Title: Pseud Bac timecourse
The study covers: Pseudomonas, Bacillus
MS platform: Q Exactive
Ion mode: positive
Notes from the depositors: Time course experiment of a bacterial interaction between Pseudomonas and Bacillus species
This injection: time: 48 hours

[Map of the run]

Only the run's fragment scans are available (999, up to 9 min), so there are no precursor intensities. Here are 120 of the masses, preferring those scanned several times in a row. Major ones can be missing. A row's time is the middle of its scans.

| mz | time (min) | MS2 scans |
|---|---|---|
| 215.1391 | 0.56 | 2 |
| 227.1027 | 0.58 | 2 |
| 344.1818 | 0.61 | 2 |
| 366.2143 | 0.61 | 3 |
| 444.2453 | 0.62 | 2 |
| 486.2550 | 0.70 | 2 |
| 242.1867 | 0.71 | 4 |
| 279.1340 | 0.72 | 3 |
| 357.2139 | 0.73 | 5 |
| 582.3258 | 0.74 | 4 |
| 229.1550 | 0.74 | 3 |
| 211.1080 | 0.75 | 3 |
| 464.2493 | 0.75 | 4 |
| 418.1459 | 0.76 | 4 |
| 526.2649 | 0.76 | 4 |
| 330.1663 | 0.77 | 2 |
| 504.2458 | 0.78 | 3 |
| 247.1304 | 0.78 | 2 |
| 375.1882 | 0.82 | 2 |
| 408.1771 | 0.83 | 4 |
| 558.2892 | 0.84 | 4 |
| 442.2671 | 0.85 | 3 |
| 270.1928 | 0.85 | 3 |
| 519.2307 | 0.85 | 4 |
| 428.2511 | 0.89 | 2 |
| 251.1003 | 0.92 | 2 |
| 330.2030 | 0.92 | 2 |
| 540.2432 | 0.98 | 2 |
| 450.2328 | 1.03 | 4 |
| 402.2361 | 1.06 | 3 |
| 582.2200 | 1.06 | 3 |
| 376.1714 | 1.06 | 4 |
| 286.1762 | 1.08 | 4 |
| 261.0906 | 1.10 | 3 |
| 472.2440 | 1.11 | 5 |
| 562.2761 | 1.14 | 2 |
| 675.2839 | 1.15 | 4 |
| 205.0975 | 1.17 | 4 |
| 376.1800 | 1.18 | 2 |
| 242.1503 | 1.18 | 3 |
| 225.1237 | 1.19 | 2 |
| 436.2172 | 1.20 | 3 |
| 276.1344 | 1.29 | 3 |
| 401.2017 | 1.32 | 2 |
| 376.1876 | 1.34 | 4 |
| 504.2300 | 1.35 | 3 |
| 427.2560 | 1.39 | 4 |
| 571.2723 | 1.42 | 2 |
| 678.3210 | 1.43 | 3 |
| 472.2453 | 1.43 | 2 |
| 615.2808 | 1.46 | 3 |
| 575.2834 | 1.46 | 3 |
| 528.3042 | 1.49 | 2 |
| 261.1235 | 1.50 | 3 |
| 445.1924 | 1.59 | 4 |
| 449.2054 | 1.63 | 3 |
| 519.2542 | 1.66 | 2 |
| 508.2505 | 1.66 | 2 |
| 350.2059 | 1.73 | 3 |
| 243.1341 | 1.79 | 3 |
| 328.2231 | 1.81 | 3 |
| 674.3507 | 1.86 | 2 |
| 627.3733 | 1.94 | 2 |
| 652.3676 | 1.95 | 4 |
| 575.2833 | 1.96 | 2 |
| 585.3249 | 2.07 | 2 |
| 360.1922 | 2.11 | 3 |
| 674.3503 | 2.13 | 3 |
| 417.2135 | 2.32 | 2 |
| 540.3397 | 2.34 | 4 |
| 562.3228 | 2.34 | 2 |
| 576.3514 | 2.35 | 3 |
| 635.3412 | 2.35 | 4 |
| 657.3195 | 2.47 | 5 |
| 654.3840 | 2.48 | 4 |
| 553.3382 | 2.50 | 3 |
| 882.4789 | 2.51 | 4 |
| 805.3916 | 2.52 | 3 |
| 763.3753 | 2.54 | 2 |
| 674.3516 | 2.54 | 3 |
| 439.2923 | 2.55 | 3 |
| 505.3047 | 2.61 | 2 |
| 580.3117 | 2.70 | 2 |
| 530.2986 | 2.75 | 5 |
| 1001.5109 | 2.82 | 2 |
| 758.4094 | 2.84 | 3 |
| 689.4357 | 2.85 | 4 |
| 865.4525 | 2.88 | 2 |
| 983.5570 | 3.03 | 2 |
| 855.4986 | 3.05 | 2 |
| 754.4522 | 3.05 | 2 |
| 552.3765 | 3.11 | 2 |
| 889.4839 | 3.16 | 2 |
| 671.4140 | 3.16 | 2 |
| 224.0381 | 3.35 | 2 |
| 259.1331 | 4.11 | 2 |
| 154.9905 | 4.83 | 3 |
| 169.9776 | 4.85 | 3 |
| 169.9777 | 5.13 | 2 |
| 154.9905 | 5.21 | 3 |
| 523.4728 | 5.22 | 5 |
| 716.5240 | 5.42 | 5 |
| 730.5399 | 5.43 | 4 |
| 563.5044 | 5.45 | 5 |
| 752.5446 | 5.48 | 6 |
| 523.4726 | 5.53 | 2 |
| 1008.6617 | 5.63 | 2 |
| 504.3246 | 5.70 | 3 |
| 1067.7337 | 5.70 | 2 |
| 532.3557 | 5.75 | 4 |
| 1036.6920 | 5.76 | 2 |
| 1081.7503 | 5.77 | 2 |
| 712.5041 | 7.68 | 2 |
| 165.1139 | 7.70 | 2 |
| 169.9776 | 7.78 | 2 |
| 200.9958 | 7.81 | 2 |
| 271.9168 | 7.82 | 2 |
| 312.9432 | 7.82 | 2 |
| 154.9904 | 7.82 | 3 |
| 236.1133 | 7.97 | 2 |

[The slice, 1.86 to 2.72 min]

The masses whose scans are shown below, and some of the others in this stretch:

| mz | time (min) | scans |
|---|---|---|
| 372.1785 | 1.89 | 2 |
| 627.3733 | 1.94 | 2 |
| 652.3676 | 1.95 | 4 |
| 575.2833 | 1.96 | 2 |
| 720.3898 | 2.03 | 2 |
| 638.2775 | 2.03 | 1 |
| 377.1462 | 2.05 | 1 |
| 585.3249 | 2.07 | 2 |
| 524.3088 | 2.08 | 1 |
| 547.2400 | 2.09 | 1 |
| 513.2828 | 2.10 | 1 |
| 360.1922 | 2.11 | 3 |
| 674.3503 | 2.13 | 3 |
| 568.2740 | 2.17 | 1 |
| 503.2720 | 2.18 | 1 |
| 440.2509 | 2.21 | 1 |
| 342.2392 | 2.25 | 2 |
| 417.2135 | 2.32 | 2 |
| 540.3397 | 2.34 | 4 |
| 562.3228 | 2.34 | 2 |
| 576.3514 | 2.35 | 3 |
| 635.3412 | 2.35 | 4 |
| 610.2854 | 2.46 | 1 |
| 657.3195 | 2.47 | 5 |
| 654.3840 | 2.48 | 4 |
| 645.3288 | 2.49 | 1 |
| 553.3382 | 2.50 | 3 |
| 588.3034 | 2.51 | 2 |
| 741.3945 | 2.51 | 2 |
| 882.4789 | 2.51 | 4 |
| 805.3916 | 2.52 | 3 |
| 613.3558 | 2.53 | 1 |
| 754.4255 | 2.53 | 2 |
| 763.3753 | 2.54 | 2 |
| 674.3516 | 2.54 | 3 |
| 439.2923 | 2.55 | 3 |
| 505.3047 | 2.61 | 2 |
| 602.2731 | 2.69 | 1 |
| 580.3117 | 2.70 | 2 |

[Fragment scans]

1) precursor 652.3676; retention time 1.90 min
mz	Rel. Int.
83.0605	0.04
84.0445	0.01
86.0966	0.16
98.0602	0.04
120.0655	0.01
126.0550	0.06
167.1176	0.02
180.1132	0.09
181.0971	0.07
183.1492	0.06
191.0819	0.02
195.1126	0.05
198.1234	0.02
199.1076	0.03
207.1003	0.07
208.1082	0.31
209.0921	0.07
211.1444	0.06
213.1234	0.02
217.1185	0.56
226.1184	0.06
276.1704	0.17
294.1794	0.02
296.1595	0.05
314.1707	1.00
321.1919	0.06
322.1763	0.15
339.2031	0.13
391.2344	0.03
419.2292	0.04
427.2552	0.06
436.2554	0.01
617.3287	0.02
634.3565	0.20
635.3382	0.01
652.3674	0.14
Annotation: C30H50N7O9+; most likely C30H49N7O9 as [M+H]+. No structure assigned. Confidence 0.98. Class: Polypeptides.
Possible structures for C30H49N7O9 [M+H]+ (probability):
CC(C)CC(NC(=O)C1CCCN1C(=O)C(N)CCC(N)=O)C(=O)N1CCCC1C(=O)N1CCCC1C(=O)NC(C(=O)O)C(C)O (in silico) (0.16)
other (0.84)
Fragment ions:
m/z 652.3674 precursor
m/z 634.3565 C30H48N7O8+
m/z 427.2552 C20H35N4O6+
m/z 322.1763 C16H24N3O4+
m/z 314.1707 C14H24N3O5+
m/z 276.1704 C15H22N3O2+
m/z 226.1184 C10H16N3O3+
m/z 217.1185 C9H17N2O4+
m/z 211.1444 C11H19N2O2+
m/z 209.0921 C10H13N2O3+
m/z 208.1082 C10H14N3O2+
m/z 195.1126 C10H15N2O2+
m/z 183.1492 C10H19N2O+
m/z 181.0971 C9H13N2O2+
m/z 180.1132 C9H14N3O+
m/z 126.0550 C6H8NO2+
m/z 86.0966 C5H12N+

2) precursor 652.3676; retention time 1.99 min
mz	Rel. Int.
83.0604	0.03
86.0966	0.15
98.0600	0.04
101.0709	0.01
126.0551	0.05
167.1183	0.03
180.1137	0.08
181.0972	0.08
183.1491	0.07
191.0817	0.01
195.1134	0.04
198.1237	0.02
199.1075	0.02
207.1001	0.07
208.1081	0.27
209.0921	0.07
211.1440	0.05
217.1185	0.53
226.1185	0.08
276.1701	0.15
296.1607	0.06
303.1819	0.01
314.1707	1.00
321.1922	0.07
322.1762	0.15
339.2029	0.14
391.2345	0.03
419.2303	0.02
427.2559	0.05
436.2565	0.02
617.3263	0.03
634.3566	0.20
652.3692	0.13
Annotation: C30H50N7O9+; most likely C30H49N7O9 as [M+H]+. No structure assigned. Confidence 0.98. Class: Polypeptides.
Possible structures for C30H49N7O9 [M+H]+ (probability):
CC(C)CC(NC(=O)C1CCCN1C(=O)C(N)CCC(N)=O)C(=O)N1CCCC1C(=O)N1CCCC1C(=O)NC(C(=O)O)C(C)O (in silico) (0.16)
other (0.84)
Fragment ions:
m/z 652.3692 precursor
m/z 634.3566 C30H48N7O8+
m/z 427.2559 C20H35N4O6+
m/z 322.1762 C16H24N3O4+
m/z 314.1707 C14H24N3O5+
m/z 296.1607 C14H22N3O4+
m/z 276.1701 C15H22N3O2+
m/z 226.1185 C10H16N3O3+
m/z 217.1185 C9H17N2O4+
m/z 211.1440 C11H19N2O2+
m/z 209.0921 C10H13N2O3+
m/z 208.1081 C10H14N3O2+
m/z 195.1134 C10H15N2O2+
m/z 183.1491 C10H19N2O+
m/z 181.0972 C9H13N2O2+
m/z 180.1137 C9H14N3O+
m/z 126.0551 C6H8NO2+
m/z 98.0600 C5H8NO+
m/z 86.0966 C5H12N+

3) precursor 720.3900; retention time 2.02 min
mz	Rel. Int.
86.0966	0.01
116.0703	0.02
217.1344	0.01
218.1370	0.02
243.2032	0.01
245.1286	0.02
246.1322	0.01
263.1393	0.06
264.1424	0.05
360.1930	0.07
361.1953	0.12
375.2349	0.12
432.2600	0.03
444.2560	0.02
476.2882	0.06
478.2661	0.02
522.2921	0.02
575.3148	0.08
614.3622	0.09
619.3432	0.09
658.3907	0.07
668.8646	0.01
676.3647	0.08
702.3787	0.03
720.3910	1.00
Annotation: C32H55N7NaO10+; most likely C32H55N7O10 as [M+Na]+. No structure assigned. Confidence 0.92. Class: Polypeptides. This ion alone may not settle the call.
Fragment ions:
m/z 720.3910 precursor
m/z 702.3787 C32H53N7NaO9+
m/z 658.3907 C31H53N7NaO7+
m/z 263.1393 C14H19N2O3+
m/z 245.1286 C14H17N2O2+
m/z 217.1344 C13H17N2O+
m/z 116.0703 C5H10NO2+
m/z 86.0966 C5H12N+

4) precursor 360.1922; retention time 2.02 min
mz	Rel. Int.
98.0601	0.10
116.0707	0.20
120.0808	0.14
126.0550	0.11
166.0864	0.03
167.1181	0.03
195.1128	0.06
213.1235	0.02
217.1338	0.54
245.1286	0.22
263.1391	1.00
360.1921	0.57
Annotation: Composition C19H26N3O4+; not identified further. Confidence 1.00. Class: Polypeptides.
Fragment ions:
m/z 360.1921 precursor
m/z 263.1391 C14H19N2O3+
m/z 245.1286 C14H17N2O2+
m/z 217.1338 C13H17N2O+
m/z 195.1128 C10H15N2O2+
m/z 126.0550 C6H8NO2+
m/z 120.0808 C8H10N+
m/z 116.0707 C5H10NO2+
m/z 98.0601 C5H8NO+

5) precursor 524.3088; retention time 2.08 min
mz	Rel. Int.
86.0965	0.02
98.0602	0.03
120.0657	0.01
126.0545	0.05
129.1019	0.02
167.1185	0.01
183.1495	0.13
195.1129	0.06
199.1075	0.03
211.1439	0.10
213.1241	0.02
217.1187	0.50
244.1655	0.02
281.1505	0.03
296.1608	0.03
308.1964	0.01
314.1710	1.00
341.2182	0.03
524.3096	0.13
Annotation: C25H42N5O7+; most likely C25H41N5O7 as [M+H]+. No structure assigned. Confidence 1.00. Class: Polypeptides.
Possible structures for C25H41N5O7 [M+H]+ (probability):
CCC(C)C(NC(=O)C1CCCN1)C(=O)N1CCCC1C(=O)N1CCCC1C(=O)NC(C(=O)O)C(C)O (in silico) (0.16)
CC(C)CC(NC(=O)C1CCCN1)C(=O)N1CCCC1C(=O)N1CCCC1C(=O)NC(C(=O)O)C(C)O (in silico) (0.08)
other (0.76)
Fragment ions:
m/z 524.3096 precursor
m/z 314.1710 C14H24N3O5+
m/z 217.1187 C9H17N2O4+
m/z 211.1439 C11H19N2O2+
m/z 195.1129 C10H15N2O2+
m/z 183.1495 C10H19N2O+
m/z 126.0545 C6H8NO2+

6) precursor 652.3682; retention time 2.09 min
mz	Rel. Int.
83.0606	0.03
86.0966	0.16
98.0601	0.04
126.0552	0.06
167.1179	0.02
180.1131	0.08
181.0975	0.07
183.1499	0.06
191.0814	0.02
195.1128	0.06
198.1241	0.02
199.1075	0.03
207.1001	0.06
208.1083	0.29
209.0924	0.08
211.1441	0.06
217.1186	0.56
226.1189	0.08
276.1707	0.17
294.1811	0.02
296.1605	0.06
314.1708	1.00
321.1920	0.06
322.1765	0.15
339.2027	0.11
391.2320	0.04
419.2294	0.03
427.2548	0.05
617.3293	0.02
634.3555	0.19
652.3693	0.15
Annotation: C30H50N7O9+; most likely C30H49N7O9 as [M+H]+. No structure assigned. Confidence 0.98. Class: Polypeptides.
Possible structures for C30H49N7O9 [M+H]+ (probability):
CC(C)CC(NC(=O)C1CCCN1C(=O)C(N)CCC(N)=O)C(=O)N1CCCC1C(=O)N1CCCC1C(=O)NC(C(=O)O)C(C)O (in silico) (0.16)
other (0.84)
Fragment ions:
m/z 652.3693 precursor
m/z 634.3555 C30H48N7O8+
m/z 427.2548 C20H35N4O6+
m/z 314.1708 C14H24N3O5+
m/z 296.1605 C14H22N3O4+
m/z 276.1707 C15H22N3O2+
m/z 226.1189 C10H16N3O3+
m/z 217.1186 C9H17N2O4+
m/z 211.1441 C11H19N2O2+
m/z 209.0924 C10H13N2O3+
m/z 208.1083 C10H14N3O2+
m/z 195.1128 C10H15N2O2+
m/z 183.1499 C10H19N2O+
m/z 181.0975 C9H13N2O2+
m/z 180.1131 C9H14N3O+
m/z 126.0552 C6H8NO2+
m/z 98.0601 C5H8NO+
m/z 86.0966 C5H12N+

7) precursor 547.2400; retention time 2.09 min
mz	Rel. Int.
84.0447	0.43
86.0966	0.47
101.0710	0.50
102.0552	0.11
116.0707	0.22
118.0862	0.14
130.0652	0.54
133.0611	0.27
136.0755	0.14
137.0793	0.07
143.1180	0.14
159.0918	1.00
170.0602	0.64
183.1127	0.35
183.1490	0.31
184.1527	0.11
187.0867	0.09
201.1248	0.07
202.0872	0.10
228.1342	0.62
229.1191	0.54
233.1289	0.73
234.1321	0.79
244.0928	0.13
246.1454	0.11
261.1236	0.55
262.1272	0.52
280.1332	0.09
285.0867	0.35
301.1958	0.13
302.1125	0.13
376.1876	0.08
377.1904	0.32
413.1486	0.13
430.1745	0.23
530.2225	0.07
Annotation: Low-mass fragments fit 159.0918 C10H11N2+, 143.1180 C7H15N2O+, 130.0652 C9H8N+, 118.0862 C5H12NO2+, 116.0707 C5H10NO2+, 102.0552 C4H8NO2+, 101.0710 C4H9N2O+, 86.0966 C5H12N+, 84.0447 C4H6NO+. Commonly read as 159.0918 (tryptophan immonium), 130.0652 (indole methylene), 86.0966 (leucine or isoleucine immonium), though other structures fit.

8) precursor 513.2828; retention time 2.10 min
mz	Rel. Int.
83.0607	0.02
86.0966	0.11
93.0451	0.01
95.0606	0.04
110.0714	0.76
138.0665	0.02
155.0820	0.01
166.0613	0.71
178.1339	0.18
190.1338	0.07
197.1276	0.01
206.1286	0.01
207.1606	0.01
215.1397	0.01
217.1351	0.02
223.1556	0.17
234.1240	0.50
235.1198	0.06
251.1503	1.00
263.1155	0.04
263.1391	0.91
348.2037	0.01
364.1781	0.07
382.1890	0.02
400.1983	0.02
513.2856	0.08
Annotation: C26H37N6O5+; most likely C26H36N6O5 as [M+H]+. No structure assigned. Confidence 1.00. Class: Polypeptides.
Possible structures for C26H36N6O5 [M+H]+ (probability):
Angiotensin I/II (5-8), CCC(C)C(N)C(=O)NC(Cc1cnc[nH]1)C(=O)N1CCCC1C(=O)NC(Cc1ccccc1)C(=O)O (0.34)
CC(C)CC(N)C(=O)NC(Cc1cnc[nH]1)C(=O)N1CCCC1C(=O)NC(Cc1ccccc1)C(=O)O (in silico) (0.11)
other (0.55)
Fragment ions:
m/z 513.2856 precursor
m/z 364.1781 C20H22N5O2+
m/z 263.1391 C14H19N2O3+
m/z 251.1503 C12H19N4O2+
m/z 235.1198 C11H15N4O2+
m/z 234.1240 C12H16N3O2+
m/z 223.1556 C11H19N4O+
m/z 190.1338 C11H16N3+
m/z 178.1339 C10H16N3+
m/z 166.0613 C7H8N3O2+
m/z 110.0714 C5H8N3+
m/z 86.0966 C5H12N+

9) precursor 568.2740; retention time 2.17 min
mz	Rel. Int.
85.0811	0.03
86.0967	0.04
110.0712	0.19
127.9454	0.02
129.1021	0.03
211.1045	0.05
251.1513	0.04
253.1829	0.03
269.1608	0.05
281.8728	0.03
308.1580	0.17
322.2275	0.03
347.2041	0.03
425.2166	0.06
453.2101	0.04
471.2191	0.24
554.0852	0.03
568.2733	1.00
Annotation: C27H39N5NaO7+; most likely C27H39N5O7 as [M+Na]+. No structure assigned. Confidence 0.95. Class: Polypeptides.
Possible structures for C27H39N5O7 [M+Na]+ (probability):
CC(N)C(=O)NC(C(=O)N1CCCC1C(=O)NC(Cc1ccc(O)cc1)C(=O)N1CCCC1C(=O)O)C(C)C (0.08)
CC(C)CC(N)C(=O)NCC(=O)N1CCCC1C(=O)NC(Cc1ccc(O)cc1)C(=O)N1CCCC1C(=O)O (in silico) (0.05)
other (0.87)
Fragment ions:
m/z 568.2733 precursor
m/z 453.2101 C22H30N4NaO5+
m/z 425.2166 C21H30N4NaO4+
m/z 347.2041 C15H32NaO7+
m/z 322.2275 C21H28N3+
m/z 253.1829 C18H23N+•
m/z 211.1045 C5H15N4O5+
m/z 129.1021 C6H13N2O+
m/z 110.0712 C5H8N3+
m/z 86.0967 C5H12N+

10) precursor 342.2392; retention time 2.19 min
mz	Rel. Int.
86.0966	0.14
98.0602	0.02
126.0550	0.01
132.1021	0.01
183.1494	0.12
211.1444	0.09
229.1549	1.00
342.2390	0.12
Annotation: [M+H]+ of diprotin A (C17H31N3O4); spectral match. C(C)(CC)C(NC(=O)C1CCCN1C(=O)C(N)C(C)CC)C(=O)O Isomers are not excluded. (Organic acids and derivatives / Carboxylic acids and derivatives).
Fragment ions:
m/z 342.2390 precursor
m/z 229.1549 C11H21N2O3+
m/z 211.1444 C11H19N2O2+
m/z 183.1494 C10H19N2O+
m/z 132.1021 C6H14NO2+
m/z 126.0550 C6H8NO2+
m/z 98.0602 C5H8NO+
m/z 86.0966 C5H12N+

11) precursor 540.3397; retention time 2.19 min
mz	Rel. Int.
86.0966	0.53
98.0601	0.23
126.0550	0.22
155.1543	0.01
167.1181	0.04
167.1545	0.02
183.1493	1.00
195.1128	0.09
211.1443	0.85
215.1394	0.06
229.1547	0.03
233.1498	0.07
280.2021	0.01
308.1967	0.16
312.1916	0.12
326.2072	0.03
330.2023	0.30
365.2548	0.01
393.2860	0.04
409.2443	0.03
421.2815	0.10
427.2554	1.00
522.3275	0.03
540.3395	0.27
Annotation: C26H46N5O7+; most likely C26H45N5O7 as [M+H]+. No structure assigned. Confidence 1.00. Class: Polypeptides.
Possible structures for C26H45N5O7 [M+H]+ (probability):
CCC(C)C(N)C(=O)N1CCCC1C(=O)N1CCCC1C(=O)NC(CC(C)C)C(=O)NC(C(=O)O)C(C)O (0.46)
CCC(C)C(N)C(=O)N1CCCC1C(=O)N1CCCC1C(=O)NC(C(=O)NC(C(=O)O)C(C)O)C(C)CC (in silico) (0.04)
CC(C)CC(N)C(=O)N1CCCC1C(=O)N1CCCC1C(=O)NC(CC(C)C)C(=O)NC(C(=O)O)C(C)O (in silico) (0.03)
other (0.47)
Fragment ions:
m/z 540.3395 precursor
m/z 427.2554 C20H35N4O6+
m/z 421.2815 C22H37N4O4+
m/z 330.2023 C15H28N3O5+
m/z 312.1916 C15H26N3O4+
m/z 308.1967 C16H26N3O3+
m/z 233.1498 C10H21N2O4+
m/z 215.1394 C10H19N2O3+
m/z 211.1443 C11H19N2O2+
m/z 195.1128 C10H15N2O2+
m/z 183.1493 C10H19N2O+
m/z 126.0550 C6H8NO2+
m/z 98.0601 C5H8NO+
m/z 86.0966 C5H12N+

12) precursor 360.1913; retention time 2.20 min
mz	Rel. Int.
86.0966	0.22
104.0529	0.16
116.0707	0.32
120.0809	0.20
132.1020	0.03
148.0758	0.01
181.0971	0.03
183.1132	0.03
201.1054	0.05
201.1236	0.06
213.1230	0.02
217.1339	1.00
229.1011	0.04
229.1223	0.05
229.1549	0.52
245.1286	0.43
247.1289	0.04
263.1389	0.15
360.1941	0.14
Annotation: Composition C19H26N3O4+; not identified further. Confidence 0.99. Class: Polypeptides. Possibly formed in the source.
Fragment ions:
m/z 360.1941 precursor
m/z 263.1389 C14H19N2O3+
m/z 245.1286 C14H17N2O2+
m/z 229.1549 C11H21N2O3+
m/z 229.1223 C15H17O2+
m/z 217.1339 C13H17N2O+
m/z 201.1236 C9H17N2O3+
m/z 120.0809 C8H10N+
m/z 116.0707 C5H10NO2+
m/z 86.0966 C5H12N+

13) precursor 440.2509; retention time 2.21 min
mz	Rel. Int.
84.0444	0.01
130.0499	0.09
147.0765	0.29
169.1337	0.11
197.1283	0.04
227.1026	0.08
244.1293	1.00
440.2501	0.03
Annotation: C20H34N5O6+; most likely C20H33N5O6 as [M+H]+. No structure assigned. Confidence 1.00. Class: Polypeptides.
Possible structures for C20H33N5O6 [M+H]+ (probability):
CC(C)C(NC(=O)C1CCCN1)C(=O)N1CCCC1C(=O)NC(CCC(N)=O)C(=O)O (in silico) (0.24)
other (0.76)
Fragment ions:
m/z 440.2501 precursor
m/z 244.1293 C10H18N3O4+
m/z 227.1026 C10H15N2O4+
m/z 169.1337 C9H17N2O+
m/z 147.0765 C5H11N2O3+
m/z 130.0499 C5H8NO3+

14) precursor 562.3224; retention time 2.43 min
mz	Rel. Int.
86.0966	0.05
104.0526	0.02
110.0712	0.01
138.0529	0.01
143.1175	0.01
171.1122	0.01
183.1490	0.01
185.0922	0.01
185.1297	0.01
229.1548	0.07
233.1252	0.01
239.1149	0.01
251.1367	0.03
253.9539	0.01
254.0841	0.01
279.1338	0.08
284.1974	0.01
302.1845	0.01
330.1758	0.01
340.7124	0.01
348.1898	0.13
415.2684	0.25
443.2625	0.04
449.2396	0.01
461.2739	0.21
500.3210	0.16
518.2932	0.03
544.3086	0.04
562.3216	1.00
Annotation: This mass peaks at the same time as that of scan 11, and the two masses fit one molecule, C26H45N5O7, as [M+H]+ there and [M+Na]+ here. Tentatively CCC(C)C(N)C(=O)N1CCCC1C(=O)N1CCCC1C(=O)NC(CC(C)C)C(=O)NC(C(=O)O)C(C)O or a related isomer (C26H45N5O7, [M+Na]+). Confidence 0.52. Class: Polypeptides.
Possible structures for C26H45N5O7 [M+Na]+ (probability):
CCC(C)C(N)C(=O)N1CCCC1C(=O)N1CCCC1C(=O)NC(CC(C)C)C(=O)NC(C(=O)O)C(C)O (0.26)
CCC(C)C(N)C(=O)N1CCCC1C(=O)N1CCCC1C(=O)NC(C(=O)NC(C(=O)O)C(C)O)C(C)CC (in silico) (0.05)
CC(C)CC(N)C(=O)N1CCCC1C(=O)N1CCCC1C(=O)NC(CC(C)C)C(=O)NC(C(=O)O)C(C)O (in silico) (0.03)
CCC(C)C(NC(=O)C1CCCN1C(=O)C1CCCN1C(=O)C(N)CC(C)C)C(=O)NC(C(=O)O)C(C)O (in silico) (0.03)
other (0.63)
Fragment ions:
m/z 562.3216 precursor
m/z 518.2932 C24H41N5NaO6+
m/z 500.3210 C25H43N5NaO4+
m/z 461.2739 C22H38N4NaO5+
m/z 443.2625 C22H36N4NaO4+
m/z 348.1898 C16H27N3NaO4+
m/z 284.1974 C14H26N3O3+
m/z 279.1338 C14H19N2O4+
m/z 251.1367 C11H20N2NaO3+
m/z 229.1548 C11H21N2O3+
m/z 171.1122 C8H15N2O2+
m/z 138.0529 C5H9NNaO2+
m/z 86.0966 C5H12N+

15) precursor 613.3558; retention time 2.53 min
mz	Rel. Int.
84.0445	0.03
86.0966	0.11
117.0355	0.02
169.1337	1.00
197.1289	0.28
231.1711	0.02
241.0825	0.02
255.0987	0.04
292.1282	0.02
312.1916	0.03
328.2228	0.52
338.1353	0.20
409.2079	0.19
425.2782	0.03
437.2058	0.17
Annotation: Formula candidates: C28H49N6O9+ 0.33. Low-mass fragments fit 169.1337 C9H17N2O+, 86.0966 C5H12N+.

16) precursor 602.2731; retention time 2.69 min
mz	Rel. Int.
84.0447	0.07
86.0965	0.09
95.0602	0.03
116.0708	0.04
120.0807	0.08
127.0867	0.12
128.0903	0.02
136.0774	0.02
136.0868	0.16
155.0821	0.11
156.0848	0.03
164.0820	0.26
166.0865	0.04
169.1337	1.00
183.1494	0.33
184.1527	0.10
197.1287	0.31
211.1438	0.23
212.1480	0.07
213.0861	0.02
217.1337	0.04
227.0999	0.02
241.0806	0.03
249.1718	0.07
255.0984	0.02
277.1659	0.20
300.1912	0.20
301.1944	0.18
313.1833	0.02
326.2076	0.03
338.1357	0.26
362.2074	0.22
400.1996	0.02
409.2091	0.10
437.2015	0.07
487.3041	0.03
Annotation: Low-mass fragments fit 169.1337 C9H17N2O+, 155.0821 C7H11N2O2+, 136.0868 C7H10N3+, 127.0867 C6H11N2O+, 120.0807 C8H10N+, 86.0965 C5H12N+, 84.0447 C4H6NO+.

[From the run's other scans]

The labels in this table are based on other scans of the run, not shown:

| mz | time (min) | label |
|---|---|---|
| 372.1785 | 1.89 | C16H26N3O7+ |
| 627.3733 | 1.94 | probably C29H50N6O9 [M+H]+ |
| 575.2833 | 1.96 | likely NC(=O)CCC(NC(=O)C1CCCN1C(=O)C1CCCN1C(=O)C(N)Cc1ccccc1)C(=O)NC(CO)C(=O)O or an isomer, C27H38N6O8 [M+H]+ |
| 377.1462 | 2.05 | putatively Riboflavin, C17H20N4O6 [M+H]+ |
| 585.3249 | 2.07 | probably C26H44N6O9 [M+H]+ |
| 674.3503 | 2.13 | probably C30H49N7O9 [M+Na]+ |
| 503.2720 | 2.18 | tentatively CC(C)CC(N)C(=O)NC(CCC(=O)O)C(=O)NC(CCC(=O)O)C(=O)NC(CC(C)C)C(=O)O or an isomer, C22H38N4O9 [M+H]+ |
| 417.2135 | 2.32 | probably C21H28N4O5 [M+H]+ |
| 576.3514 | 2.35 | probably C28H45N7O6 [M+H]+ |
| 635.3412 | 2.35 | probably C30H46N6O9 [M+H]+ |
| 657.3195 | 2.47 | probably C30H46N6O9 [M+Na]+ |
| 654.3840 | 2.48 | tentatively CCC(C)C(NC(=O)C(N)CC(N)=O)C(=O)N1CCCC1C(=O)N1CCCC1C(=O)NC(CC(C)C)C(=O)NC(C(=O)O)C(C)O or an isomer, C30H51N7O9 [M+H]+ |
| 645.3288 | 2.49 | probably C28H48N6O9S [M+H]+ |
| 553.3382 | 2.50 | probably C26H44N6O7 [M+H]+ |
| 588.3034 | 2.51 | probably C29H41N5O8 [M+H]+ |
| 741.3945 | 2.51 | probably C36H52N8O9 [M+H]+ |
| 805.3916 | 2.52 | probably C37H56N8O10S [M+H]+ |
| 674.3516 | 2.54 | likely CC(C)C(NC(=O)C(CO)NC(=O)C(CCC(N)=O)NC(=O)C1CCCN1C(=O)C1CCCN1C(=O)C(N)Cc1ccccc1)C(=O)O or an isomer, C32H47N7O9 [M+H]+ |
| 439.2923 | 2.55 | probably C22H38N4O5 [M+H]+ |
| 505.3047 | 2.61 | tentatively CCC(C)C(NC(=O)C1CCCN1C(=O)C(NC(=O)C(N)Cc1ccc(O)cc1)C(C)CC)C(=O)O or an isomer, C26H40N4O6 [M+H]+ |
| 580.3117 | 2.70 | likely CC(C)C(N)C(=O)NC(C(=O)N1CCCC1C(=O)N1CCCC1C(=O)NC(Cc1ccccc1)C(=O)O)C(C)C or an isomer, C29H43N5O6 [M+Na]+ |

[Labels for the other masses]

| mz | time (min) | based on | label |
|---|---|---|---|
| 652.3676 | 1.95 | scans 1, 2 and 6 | probably C30H49N7O9 [M+H]+ |
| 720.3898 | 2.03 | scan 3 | probably C32H55N7O10 [M+Na]+ |
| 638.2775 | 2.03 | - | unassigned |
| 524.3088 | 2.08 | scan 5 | probably C25H41N5O7 [M+H]+ |
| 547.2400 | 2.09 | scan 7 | unassigned |
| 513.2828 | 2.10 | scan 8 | probably C26H36N6O5 [M+H]+ |
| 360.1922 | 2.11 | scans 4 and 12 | C19H26N3O4+ |
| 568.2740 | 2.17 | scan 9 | probably C27H39N5O7 [M+Na]+ |
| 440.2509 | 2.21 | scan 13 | probably C20H33N5O6 [M+H]+ |
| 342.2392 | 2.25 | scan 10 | putatively diprotin A or an isomer, C17H31N3O4 [M+H]+ |
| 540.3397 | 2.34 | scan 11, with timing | probably [M+H]+ of the molecule that gives 562.3228 (C26H45N5O7) |
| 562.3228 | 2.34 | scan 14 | tentatively CCC(C)C(N)C(=O)N1CCCC1C(=O)N1CCCC1C(=O)NC(CC(C)C)C(=O)NC(C(=O)O)C(C)O or an isomer, C26H45N5O7 [M+Na]+ |
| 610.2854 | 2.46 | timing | probably [M+Na]+ of the molecule that gives 588.3034 (C29H41N5O8) |
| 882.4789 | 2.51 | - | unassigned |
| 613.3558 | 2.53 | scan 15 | unassigned |
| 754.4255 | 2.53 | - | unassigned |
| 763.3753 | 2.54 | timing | probably [M+Na]+ of the molecule that gives 741.3945 (C36H52N8O9) |
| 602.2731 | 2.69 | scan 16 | unassigned |

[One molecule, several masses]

- At 2.34 min, 2 masses probably come from one molecule, tentatively CCC(C)C(N)C(=O)N1CCCC1C(=O)N1CCCC1C(=O)NC(CC(C)C)C(=O)NC(C(=O)O)C(C)O or an isomer (C26H45N5O7): 562.3228 [M+Na]+ and 540.3397 [M+H]+.
- At 2.51 min, 2 masses probably come from one molecule, C29H41N5O8: 588.3034 [M+H]+ and 610.2854 [M+Na]+.
- At 2.51 min, 2 masses probably come from one molecule, C36H52N8O9: 741.3945 [M+H]+ and 763.3753 [M+Na]+.